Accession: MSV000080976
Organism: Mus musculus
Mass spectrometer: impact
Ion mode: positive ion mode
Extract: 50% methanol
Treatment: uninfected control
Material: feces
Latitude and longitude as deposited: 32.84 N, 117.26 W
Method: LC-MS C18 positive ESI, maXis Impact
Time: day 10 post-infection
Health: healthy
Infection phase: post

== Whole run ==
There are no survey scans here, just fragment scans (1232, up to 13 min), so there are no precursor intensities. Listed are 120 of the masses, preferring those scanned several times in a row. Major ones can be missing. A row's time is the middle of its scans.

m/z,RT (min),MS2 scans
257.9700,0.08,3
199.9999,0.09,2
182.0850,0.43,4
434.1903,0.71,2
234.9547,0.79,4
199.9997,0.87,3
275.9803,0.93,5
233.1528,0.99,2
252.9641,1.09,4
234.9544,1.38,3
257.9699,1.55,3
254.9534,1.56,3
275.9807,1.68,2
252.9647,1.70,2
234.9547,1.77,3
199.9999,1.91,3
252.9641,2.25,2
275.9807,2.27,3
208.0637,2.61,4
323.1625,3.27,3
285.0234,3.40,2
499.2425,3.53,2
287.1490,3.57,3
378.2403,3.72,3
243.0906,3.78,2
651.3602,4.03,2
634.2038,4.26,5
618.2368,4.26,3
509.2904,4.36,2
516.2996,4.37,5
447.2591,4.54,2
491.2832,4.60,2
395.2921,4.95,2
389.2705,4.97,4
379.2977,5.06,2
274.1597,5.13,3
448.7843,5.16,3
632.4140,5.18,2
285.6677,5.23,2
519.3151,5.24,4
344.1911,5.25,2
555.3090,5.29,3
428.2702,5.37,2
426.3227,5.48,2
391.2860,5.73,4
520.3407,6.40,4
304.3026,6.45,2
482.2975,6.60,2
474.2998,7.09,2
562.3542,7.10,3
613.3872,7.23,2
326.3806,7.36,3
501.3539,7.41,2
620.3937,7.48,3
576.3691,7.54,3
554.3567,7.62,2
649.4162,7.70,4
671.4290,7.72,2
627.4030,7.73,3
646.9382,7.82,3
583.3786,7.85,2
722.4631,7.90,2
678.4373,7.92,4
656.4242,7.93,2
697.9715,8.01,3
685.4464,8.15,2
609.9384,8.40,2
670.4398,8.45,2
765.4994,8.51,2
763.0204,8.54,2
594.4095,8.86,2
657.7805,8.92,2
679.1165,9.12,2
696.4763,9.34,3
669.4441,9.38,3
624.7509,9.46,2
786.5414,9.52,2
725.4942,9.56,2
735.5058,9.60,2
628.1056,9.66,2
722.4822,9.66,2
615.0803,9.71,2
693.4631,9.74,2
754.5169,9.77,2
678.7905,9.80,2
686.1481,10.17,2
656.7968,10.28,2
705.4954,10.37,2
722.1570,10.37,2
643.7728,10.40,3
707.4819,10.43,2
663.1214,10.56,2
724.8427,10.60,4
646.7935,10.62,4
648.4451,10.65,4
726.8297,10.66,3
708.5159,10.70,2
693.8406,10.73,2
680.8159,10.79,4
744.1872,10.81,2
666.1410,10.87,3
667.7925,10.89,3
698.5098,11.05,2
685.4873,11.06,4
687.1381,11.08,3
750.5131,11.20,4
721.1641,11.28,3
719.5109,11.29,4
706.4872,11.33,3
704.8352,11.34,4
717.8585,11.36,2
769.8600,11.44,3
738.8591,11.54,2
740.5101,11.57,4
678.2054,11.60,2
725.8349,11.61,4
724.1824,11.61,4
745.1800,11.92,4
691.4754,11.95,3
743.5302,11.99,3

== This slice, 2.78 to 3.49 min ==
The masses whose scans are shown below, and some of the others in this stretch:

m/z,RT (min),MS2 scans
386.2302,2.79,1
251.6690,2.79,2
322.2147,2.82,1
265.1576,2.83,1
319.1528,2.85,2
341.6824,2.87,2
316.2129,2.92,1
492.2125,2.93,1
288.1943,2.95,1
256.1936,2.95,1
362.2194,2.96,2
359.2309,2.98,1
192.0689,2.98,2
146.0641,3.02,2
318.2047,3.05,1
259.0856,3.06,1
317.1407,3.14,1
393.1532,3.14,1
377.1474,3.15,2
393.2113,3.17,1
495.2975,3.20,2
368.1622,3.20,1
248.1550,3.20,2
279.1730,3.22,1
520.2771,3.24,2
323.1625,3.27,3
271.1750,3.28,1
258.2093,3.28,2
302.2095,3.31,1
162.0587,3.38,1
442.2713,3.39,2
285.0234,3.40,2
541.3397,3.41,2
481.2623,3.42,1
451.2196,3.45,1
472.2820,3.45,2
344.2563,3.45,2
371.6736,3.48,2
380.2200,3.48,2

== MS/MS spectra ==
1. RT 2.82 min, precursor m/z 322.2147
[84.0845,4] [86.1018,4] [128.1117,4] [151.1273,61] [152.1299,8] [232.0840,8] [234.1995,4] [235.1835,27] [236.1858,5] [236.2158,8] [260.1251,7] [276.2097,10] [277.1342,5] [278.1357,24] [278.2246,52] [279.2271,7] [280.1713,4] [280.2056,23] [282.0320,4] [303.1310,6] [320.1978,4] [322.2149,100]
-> Mass differences fit C2H2O to 280.2056, CO2 to 278.2246, CH2O2 to 276.2097, C3H2O3 to 236.2158. Tentative formulas, best first: C15H33NO4P+, score 0.38. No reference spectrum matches.

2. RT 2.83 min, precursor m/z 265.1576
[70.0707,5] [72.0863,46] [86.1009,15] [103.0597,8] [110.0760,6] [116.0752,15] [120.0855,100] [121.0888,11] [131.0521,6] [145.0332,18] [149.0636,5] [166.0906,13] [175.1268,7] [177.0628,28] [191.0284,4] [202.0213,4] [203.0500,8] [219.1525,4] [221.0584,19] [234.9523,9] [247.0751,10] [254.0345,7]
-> Likely formula C14H20N2O3 ([M+H]+, ion C14H21N2O3+). Much of the strong signal is not assigned to this ion.

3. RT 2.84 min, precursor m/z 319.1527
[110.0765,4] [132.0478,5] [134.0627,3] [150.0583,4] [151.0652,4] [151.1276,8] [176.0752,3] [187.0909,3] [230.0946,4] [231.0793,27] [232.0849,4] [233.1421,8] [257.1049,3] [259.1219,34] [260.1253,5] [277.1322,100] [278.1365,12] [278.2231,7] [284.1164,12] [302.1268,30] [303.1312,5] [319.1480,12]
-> Best ion formula, uncertain: C14H19N6O3+. A better scan would help confirm this. (p = 0.74).
Peak assignments:
150.0583 = C8H8NO2+
231.0793 = C12H11N2O3+ (loss of C2H8N4)
233.1421 = C12H17N4O+ (loss of C2H2N2O2)
259.1219 = C13H15N4O2+ (loss of CH4N2O)
277.1322 = C13H17N4O3+ (loss of CH2N2)
284.1164 = C14H14N5O2+ (loss of H2O + NH3)
302.1268 = C14H16N5O3+ (loss of NH3)

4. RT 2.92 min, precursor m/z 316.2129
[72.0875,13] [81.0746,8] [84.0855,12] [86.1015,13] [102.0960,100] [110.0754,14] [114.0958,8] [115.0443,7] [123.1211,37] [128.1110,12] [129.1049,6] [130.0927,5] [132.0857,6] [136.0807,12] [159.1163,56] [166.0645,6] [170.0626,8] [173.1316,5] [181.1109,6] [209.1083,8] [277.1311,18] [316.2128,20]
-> Composition C16H30NO5+; not identified further. A better scan would help confirm this. Much of the strong signal is not assigned to this ion.

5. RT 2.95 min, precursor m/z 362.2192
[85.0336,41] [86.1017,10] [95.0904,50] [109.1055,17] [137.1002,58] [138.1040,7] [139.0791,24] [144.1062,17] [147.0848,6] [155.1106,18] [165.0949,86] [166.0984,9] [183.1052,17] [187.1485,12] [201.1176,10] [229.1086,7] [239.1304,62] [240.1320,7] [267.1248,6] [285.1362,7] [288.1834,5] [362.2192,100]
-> Best ion formula, uncertain: C17H32NO7+. Much of the strong signal is not assigned to this ion.

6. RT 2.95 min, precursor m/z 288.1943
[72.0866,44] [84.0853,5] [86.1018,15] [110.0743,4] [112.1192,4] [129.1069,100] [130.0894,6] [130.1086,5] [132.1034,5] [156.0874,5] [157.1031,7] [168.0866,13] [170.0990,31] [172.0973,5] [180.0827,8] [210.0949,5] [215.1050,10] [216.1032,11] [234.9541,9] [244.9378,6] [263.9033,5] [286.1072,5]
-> Likely formula C13H25N3O4 ([M+H]+, ion C13H26N3O4+). Much of the strong signal is not assigned to this ion.

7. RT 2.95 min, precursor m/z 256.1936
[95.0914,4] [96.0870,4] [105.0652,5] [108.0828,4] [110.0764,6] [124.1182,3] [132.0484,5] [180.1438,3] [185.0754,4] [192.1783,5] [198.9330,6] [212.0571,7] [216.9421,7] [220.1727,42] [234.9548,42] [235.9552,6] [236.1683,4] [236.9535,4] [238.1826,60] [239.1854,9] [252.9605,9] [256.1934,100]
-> Likely formula C14H25NO3 ([M+H]+, ion C14H26NO3+). A better scan would help confirm this. (p = 0.87).
Peak assignments:
108.0828 = C7H10N+
192.1783 = C13H22N+ (loss of CH2O2 + H2O)
220.1727 = C14H22NO+ (loss of 2 H2O)
238.1826 = C14H24NO2+ (loss of H2O)
256.1934 = C14H26NO3+ (precursor)

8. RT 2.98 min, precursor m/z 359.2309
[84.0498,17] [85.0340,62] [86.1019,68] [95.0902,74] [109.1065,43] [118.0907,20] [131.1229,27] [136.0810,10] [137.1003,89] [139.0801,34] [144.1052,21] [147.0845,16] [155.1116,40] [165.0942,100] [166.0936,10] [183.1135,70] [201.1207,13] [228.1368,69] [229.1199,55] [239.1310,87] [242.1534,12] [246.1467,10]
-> Composition C16H31N4O5+; not identified further. A better scan would help confirm this. Much of the strong signal is not assigned to this ion.

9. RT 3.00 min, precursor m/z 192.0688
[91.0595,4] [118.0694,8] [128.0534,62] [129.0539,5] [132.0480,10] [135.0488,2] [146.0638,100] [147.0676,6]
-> [M+H]+ of C7H13NO3S; best candidate, uncertain: N-acetyl-dl-methionine, CSCCC(NC(C)=O)C(=O)O. (p = 0.52). Likely class: Carboxylic acids and derivatives.
Candidates for C7H13NO3S [M+H]+, with the chance of each:
0.52 N-acetyl-dl-methionine, CSCCC(NC(C)=O)C(=O)O
0.05 CC(=O)CNC(CCS)C(=O)O
0.43 something else
Peak assignments:
91.0595 = C4H11S+
118.0694 = C5H12NS+ (loss of C2H2O3)
128.0534 = C6H10NS+ (loss of CH2O2 + H2O)
132.0480 = C5H10NOS+ (loss of C2H4O2)
146.0638 = C6H12NOS+ (loss of CH2O2)

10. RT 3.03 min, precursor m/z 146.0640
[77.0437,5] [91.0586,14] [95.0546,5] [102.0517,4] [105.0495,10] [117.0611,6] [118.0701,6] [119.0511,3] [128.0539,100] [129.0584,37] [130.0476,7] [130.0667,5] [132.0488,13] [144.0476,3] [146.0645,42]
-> Likely formula C6H11NOS ([M+H]+, ion C6H12NOS+). A better scan would help confirm this. (p = 0.82).
Peak assignments:
77.0437 = C3H9S+ (loss of C3H3NO)
91.0586 = C4H11S+ (loss of C2HNO)
118.0701 = C5H12NS+ (loss of CO)
128.0539 = C6H10NS+ (loss of H2O)
132.0488 = C5H10NOS+ (loss of CH2)
146.0645 = C6H12NOS+ (precursor)

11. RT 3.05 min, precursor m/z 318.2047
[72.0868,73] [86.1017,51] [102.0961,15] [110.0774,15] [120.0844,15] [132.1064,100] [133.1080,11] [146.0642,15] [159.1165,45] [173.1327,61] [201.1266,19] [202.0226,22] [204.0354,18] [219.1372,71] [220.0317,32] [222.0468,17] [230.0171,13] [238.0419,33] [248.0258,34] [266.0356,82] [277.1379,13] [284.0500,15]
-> Best ion formula, uncertain: C14H28N3O5+. This spectrum alone may not be enough to confirm it. Much of the strong signal is not assigned to this ion.

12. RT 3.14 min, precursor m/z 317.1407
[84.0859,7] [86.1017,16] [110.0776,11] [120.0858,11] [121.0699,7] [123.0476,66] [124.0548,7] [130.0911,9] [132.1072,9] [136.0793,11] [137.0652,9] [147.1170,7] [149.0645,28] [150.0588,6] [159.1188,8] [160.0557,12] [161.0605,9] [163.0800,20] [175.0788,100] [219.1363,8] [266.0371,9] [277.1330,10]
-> Composition C18H21O5+; not identified further. A better scan would help confirm this. Much of the strong signal is not assigned to this ion.

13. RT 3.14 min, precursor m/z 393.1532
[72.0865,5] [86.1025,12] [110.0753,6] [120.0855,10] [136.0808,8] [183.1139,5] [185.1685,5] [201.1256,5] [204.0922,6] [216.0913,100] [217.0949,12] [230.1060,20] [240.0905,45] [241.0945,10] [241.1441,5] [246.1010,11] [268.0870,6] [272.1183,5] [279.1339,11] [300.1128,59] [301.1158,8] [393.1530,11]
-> [M+H]+ of C16H20N6O6; best candidate, uncertain: COC(=O)NC(C(=O)OC)C(O)Cc1c(C)nc2n(C)c3nc[nH]c3c(=O)n12. (p = 0.63).
Candidates for C16H20N6O6 [M+H]+, with the chance of each:
0.63 COC(=O)NC(C(=O)OC)C(O)Cc1c(C)nc2n(C)c3nc[nH]c3c(=O)n12
0.03 COC(=O)NC(CC(O)c1c(C)nc2n(C)c3nc[nH]c3c(=O)n12)C(=O)OC (in silico)
0.34 something else
Peak assignments:
183.1139 = C9H15N2O2+
201.1256 = C9H17N2O3+
300.1128 = C14H14N5O3+ (loss of C2H7NO3)
393.1530 = C16H21N6O6+ (precursor)

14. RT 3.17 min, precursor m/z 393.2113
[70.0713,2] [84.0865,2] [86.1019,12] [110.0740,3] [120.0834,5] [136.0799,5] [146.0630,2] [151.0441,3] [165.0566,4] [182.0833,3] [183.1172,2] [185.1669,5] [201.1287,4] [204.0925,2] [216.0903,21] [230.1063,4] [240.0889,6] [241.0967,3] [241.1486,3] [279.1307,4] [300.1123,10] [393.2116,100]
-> Best ion formula, uncertain: C17H30N4NaO5+. This spectrum alone may not be enough to confirm it. (p = 0.67).
Candidates for C17H30N4O5 [M+Na]+, with the chance of each:
0.10 CC(C)C(N)C(=O)NCC(=O)N1CCCC1C(=O)NC(C(=O)O)C(C)C (in silico)
0.90 something else
Peak assignments:
120.0834 = C8H10N+
146.0630 = C9H8NO+
165.0566 = C9H9O3+
182.0833 = C9H12NO3+
185.1669 = C10H21N2O+
216.0903 = C9H14NO5+
230.1063 = C10H16NO5+
241.0967 = C9H13N4O4+
393.2116 = C17H30N4NaO5+ (precursor)

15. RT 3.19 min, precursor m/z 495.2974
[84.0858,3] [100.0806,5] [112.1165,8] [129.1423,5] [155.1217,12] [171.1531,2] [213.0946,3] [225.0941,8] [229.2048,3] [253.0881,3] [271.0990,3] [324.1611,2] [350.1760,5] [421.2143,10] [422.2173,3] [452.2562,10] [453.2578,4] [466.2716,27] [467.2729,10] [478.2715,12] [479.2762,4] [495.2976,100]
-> Likely formula C28H38N4O4 ([M+H]+, ion C28H39N4O4+). (p = 0.77). Likely class: Macrolactams.
Candidates for C28H38N4O4 [M+H]+, with the chance of each:
0.17 O=C1CC2NCCCNCCCCN(CCCN1)C(=O)CCc1ccc(O)c(c1)Oc1ccc2cc1 (in silico)
0.83 something else
Peak assignments:
213.0946 = C14H13O2+
225.0941 = C15H13O2+
229.2048 = C11H25N4O+
253.0881 = C16H13O3+
324.1611 = C20H22NO3+
350.1760 = C22H24NO3+
421.2143 = C25H29N2O4+ (loss of C3H10N2)
452.2562 = C26H34N3O4+ (loss of C2H5N)
466.2716 = C27H36N3O4+ (loss of CH3N)
478.2715 = C28H36N3O4+ (loss of NH3)
495.2976 = C28H39N4O4+ (precursor)

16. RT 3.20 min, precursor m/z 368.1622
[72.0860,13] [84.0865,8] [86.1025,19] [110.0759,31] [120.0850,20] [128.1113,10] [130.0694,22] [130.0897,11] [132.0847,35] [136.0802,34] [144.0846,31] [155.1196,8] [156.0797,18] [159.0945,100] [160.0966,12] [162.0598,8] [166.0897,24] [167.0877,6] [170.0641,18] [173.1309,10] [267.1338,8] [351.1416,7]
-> [M+H]+ of C20H21N3O4; a weak lead is Tryptophyltyrosine, NC(Cc1c[nH]c2ccccc12)C(=O)NC(Cc1ccc(O)cc1)C(=O)O or something close to it. Much of the strong signal is not assigned to this ion.

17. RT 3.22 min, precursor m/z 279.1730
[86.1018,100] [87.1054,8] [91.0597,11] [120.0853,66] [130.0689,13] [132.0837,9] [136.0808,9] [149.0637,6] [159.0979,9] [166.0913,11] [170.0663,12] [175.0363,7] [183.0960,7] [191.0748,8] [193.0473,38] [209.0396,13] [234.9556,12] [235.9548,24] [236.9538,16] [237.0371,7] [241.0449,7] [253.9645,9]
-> Likely formula C15H22N2O3 ([M+H]+, ion C15H23N2O3+). Much of the strong signal is not assigned to this ion.

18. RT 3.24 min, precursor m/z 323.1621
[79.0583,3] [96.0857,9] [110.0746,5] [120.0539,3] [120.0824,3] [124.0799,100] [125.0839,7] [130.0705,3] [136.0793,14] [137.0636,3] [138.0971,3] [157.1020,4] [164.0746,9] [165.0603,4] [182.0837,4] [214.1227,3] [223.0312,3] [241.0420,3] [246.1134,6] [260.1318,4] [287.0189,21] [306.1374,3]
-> Best ion formula, uncertain: C16H23N2O5+. This spectrum alone may not be enough to confirm it. Much of the strong signal is not assigned to this ion.

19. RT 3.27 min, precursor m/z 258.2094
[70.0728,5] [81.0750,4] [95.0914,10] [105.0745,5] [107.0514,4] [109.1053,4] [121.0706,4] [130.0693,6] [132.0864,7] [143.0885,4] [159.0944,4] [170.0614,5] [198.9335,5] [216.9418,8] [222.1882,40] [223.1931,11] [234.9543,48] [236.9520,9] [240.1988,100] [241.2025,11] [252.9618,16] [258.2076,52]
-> Likely formula C14H27NO3 ([M+H]+, ion C14H28NO3+). (p = 0.89).
Candidates for C14H27NO3 [M+H]+, with the chance of each:
0.12 CC1NC(CCCCCCCC(=O)O)CCC1O
0.88 something else
Peak assignments:
107.0514 = C7H7O+
222.1882 = C14H24NO+ (loss of 2 H2O)
240.1988 = C14H26NO2+ (loss of H2O)
258.2076 = C14H28NO3+ (precursor)

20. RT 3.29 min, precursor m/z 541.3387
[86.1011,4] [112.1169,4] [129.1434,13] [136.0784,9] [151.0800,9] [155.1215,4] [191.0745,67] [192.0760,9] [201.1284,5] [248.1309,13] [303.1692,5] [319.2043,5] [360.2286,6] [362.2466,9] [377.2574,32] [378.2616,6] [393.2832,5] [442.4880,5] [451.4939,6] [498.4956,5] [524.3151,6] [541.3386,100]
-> Likely formula C30H44N4O5 ([M+H]+, ion C30H45N4O5+). (p = 0.84).
Peak assignments:
136.0784 = C8H10NO+
201.1284 = C14H17O+
248.1309 = C14H18NO3+
303.1692 = C12H23N4O5+
360.2286 = C20H30N3O3+
362.2466 = C20H32N3O3+
377.2574 = C20H33N4O3+
524.3151 = C30H42N3O5+ (loss of NH3)
541.3386 = C30H45N4O5+ (precursor)

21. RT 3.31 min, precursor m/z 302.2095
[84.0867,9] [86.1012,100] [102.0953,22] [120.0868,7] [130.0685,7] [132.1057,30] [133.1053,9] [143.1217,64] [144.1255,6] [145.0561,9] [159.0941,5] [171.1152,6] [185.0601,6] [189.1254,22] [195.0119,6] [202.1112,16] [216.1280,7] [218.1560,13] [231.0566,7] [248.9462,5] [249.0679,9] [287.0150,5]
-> Best ion formula, uncertain: C14H28N3O4+. Much of the strong signal is not assigned to this ion.

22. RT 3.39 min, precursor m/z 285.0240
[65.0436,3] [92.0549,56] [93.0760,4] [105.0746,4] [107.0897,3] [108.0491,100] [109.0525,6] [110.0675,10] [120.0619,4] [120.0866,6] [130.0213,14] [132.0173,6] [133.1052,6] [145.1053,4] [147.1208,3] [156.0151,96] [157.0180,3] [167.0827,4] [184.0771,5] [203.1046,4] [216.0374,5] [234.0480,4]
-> [M+H]+ of C10H9ClN4O2S, probably Sulfachloropyridazine, Nc1ccc(S(=O)(=O)Nc2ccc(Cl)nn2)cc1. Much of the strong signal is not assigned to this ion.

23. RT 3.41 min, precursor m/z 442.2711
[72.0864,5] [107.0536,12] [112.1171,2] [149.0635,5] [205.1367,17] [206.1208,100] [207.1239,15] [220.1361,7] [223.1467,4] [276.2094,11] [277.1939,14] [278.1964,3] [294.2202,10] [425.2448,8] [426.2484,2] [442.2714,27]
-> Likely formula C25H35N3O4 ([M+H]+, ion C25H36N3O4+). (p = 0.88). Likely class: Phenols.
Candidates for C25H35N3O4 [M+H]+, with the chance of each:
0.11 NCCCCN(CCCNC(=O)CCc1ccc(O)cc1)C(=O)CCc1ccc(O)cc1 (in silico)
0.05 O=C(CCc1ccc(O)cc1)NCCCCNCCCNC(=O)CCc1ccc(O)cc1 (in silico)
0.84 something else
Peak assignments:
205.1367 = C12H17N2O+
206.1208 = C12H16NO2+
220.1361 = C13H18NO2+
223.1467 = C12H19N2O2+
276.2094 = C16H26N3O+
277.1939 = C16H25N2O2+
294.2202 = C16H28N3O2+
425.2448 = C25H33N2O4+ (loss of NH3)
442.2714 = C25H36N3O4+ (precursor)

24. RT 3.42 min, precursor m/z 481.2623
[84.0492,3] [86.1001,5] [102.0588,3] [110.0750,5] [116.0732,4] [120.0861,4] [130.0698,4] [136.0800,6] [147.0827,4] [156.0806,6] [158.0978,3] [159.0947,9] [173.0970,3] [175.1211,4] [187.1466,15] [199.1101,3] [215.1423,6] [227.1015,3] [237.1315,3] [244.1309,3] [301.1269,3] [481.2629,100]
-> Formula: undetermined. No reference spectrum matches.

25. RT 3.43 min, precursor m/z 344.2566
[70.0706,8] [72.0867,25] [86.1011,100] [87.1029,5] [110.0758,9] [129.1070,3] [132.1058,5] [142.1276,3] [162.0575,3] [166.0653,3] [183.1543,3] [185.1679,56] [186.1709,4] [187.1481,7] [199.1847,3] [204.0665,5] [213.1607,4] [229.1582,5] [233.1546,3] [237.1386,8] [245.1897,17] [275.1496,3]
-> Likely formula C17H33N3O4 ([M+H]+, ion C17H34N3O4+). Much of the strong signal is not assigned to this ion.

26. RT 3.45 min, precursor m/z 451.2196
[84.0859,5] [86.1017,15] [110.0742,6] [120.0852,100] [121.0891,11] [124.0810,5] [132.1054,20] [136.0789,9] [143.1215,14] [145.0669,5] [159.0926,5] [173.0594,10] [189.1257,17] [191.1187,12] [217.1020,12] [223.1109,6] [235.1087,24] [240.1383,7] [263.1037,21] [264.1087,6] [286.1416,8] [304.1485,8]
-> Likely formula C21H30N4O7 ([M+H]+, ion C21H31N4O7+).

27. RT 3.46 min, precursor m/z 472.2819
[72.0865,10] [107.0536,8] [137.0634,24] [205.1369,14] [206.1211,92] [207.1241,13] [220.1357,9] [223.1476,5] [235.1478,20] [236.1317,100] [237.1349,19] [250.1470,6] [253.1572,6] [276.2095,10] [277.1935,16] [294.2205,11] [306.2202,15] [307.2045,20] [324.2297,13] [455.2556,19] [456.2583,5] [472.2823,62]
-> Best ion formula, uncertain: C26H38N3O5+. (p = 0.64).
Candidates for C26H37N3O5 [M+H]+, with the chance of each:
0.07 COc1cc(CCC(=O)NCCCN(CCCCN)C(=O)CCc2ccc(O)cc2)ccc1O (in silico)
0.03 COc1cc(CCC(=O)NCCCCNCCCNC(=O)CCc2ccc(O)cc2)ccc1O (in silico)
0.90 something else
Peak assignments:
205.1369 = C12H17N2O+
206.1211 = C12H16NO2+
220.1357 = C13H18NO2+
223.1476 = C12H19N2O2+
235.1478 = C13H19N2O2+
236.1317 = C13H18NO3+
250.1470 = C14H20NO3+
253.1572 = C13H21N2O3+
276.2095 = C16H26N3O+
277.1935 = C16H25N2O2+
294.2205 = C16H28N3O2+
306.2202 = C17H28N3O2+
307.2045 = C17H27N2O3+
324.2297 = C17H30N3O3+
455.2556 = C26H35N2O5+ (loss of NH3)
472.2823 = C26H38N3O5+ (precursor)

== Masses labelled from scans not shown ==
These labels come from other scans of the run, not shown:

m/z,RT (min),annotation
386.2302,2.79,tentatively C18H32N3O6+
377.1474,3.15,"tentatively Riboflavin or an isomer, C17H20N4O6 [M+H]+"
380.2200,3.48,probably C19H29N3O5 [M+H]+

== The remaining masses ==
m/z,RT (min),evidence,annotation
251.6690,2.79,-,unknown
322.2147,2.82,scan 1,unknown
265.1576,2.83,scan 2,probably C14H20N2O3 [M+H]+ (the spectrum may be mixed)
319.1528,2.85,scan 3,tentatively C14H19N6O3+
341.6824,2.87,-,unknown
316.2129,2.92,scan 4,probably C16H30NO5+ (the spectrum may be mixed)
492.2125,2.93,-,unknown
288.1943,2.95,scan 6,probably C13H25N3O4 [M+H]+ (the spectrum may be mixed)
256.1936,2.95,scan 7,probably C14H25NO3 [M+H]+
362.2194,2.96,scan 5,tentatively C17H32NO7+ (the spectrum may be mixed)
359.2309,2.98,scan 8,probably C16H31N4O5+ (the spectrum may be mixed)
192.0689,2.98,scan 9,"tentatively N-acetyl-dl-methionine, C7H13NO3S [M+H]+"
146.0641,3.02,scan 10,probably C6H11NOS [M+H]+
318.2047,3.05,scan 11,tentatively C14H28N3O5+ (the spectrum may be mixed)
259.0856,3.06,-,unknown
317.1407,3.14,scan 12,probably C18H21O5+ (the spectrum may be mixed)
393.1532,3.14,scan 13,"tentatively COC(=O)NC(C(=O)OC)C(O)Cc1c(C)nc2n(C)c3nc[nH]c3c(=O)n12, C16H20N6O6 [M+H]+"
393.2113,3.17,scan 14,tentatively C17H30N4NaO5+
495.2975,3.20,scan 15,probably C28H38N4O4 [M+H]+
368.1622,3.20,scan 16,"tentatively Tryptophyltyrosine or an isomer, C20H21N3O4 [M+H]+ (the spectrum may be mixed)"
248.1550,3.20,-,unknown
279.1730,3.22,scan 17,probably C15H22N2O3 [M+H]+ (the spectrum may be mixed)
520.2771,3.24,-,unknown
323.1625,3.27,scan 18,tentatively C16H23N2O5+ (the spectrum may be mixed)
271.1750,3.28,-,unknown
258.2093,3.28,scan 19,probably C14H27NO3 [M+H]+
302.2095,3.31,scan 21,tentatively C14H28N3O4+ (the spectrum may be mixed)
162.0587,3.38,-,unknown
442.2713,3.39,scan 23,probably C25H35N3O4 [M+H]+
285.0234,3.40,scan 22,"likely Sulfachloropyridazine, C10H9ClN4O2S [M+H]+ (the spectrum may be mixed), often an added standard"
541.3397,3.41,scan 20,probably C30H44N4O5 [M+H]+
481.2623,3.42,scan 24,unknown
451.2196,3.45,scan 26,probably C21H30N4O7 [M+H]+
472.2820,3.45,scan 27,tentatively C26H38N3O5+
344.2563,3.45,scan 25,probably C17H33N3O4 [M+H]+ (the spectrum may be mixed)
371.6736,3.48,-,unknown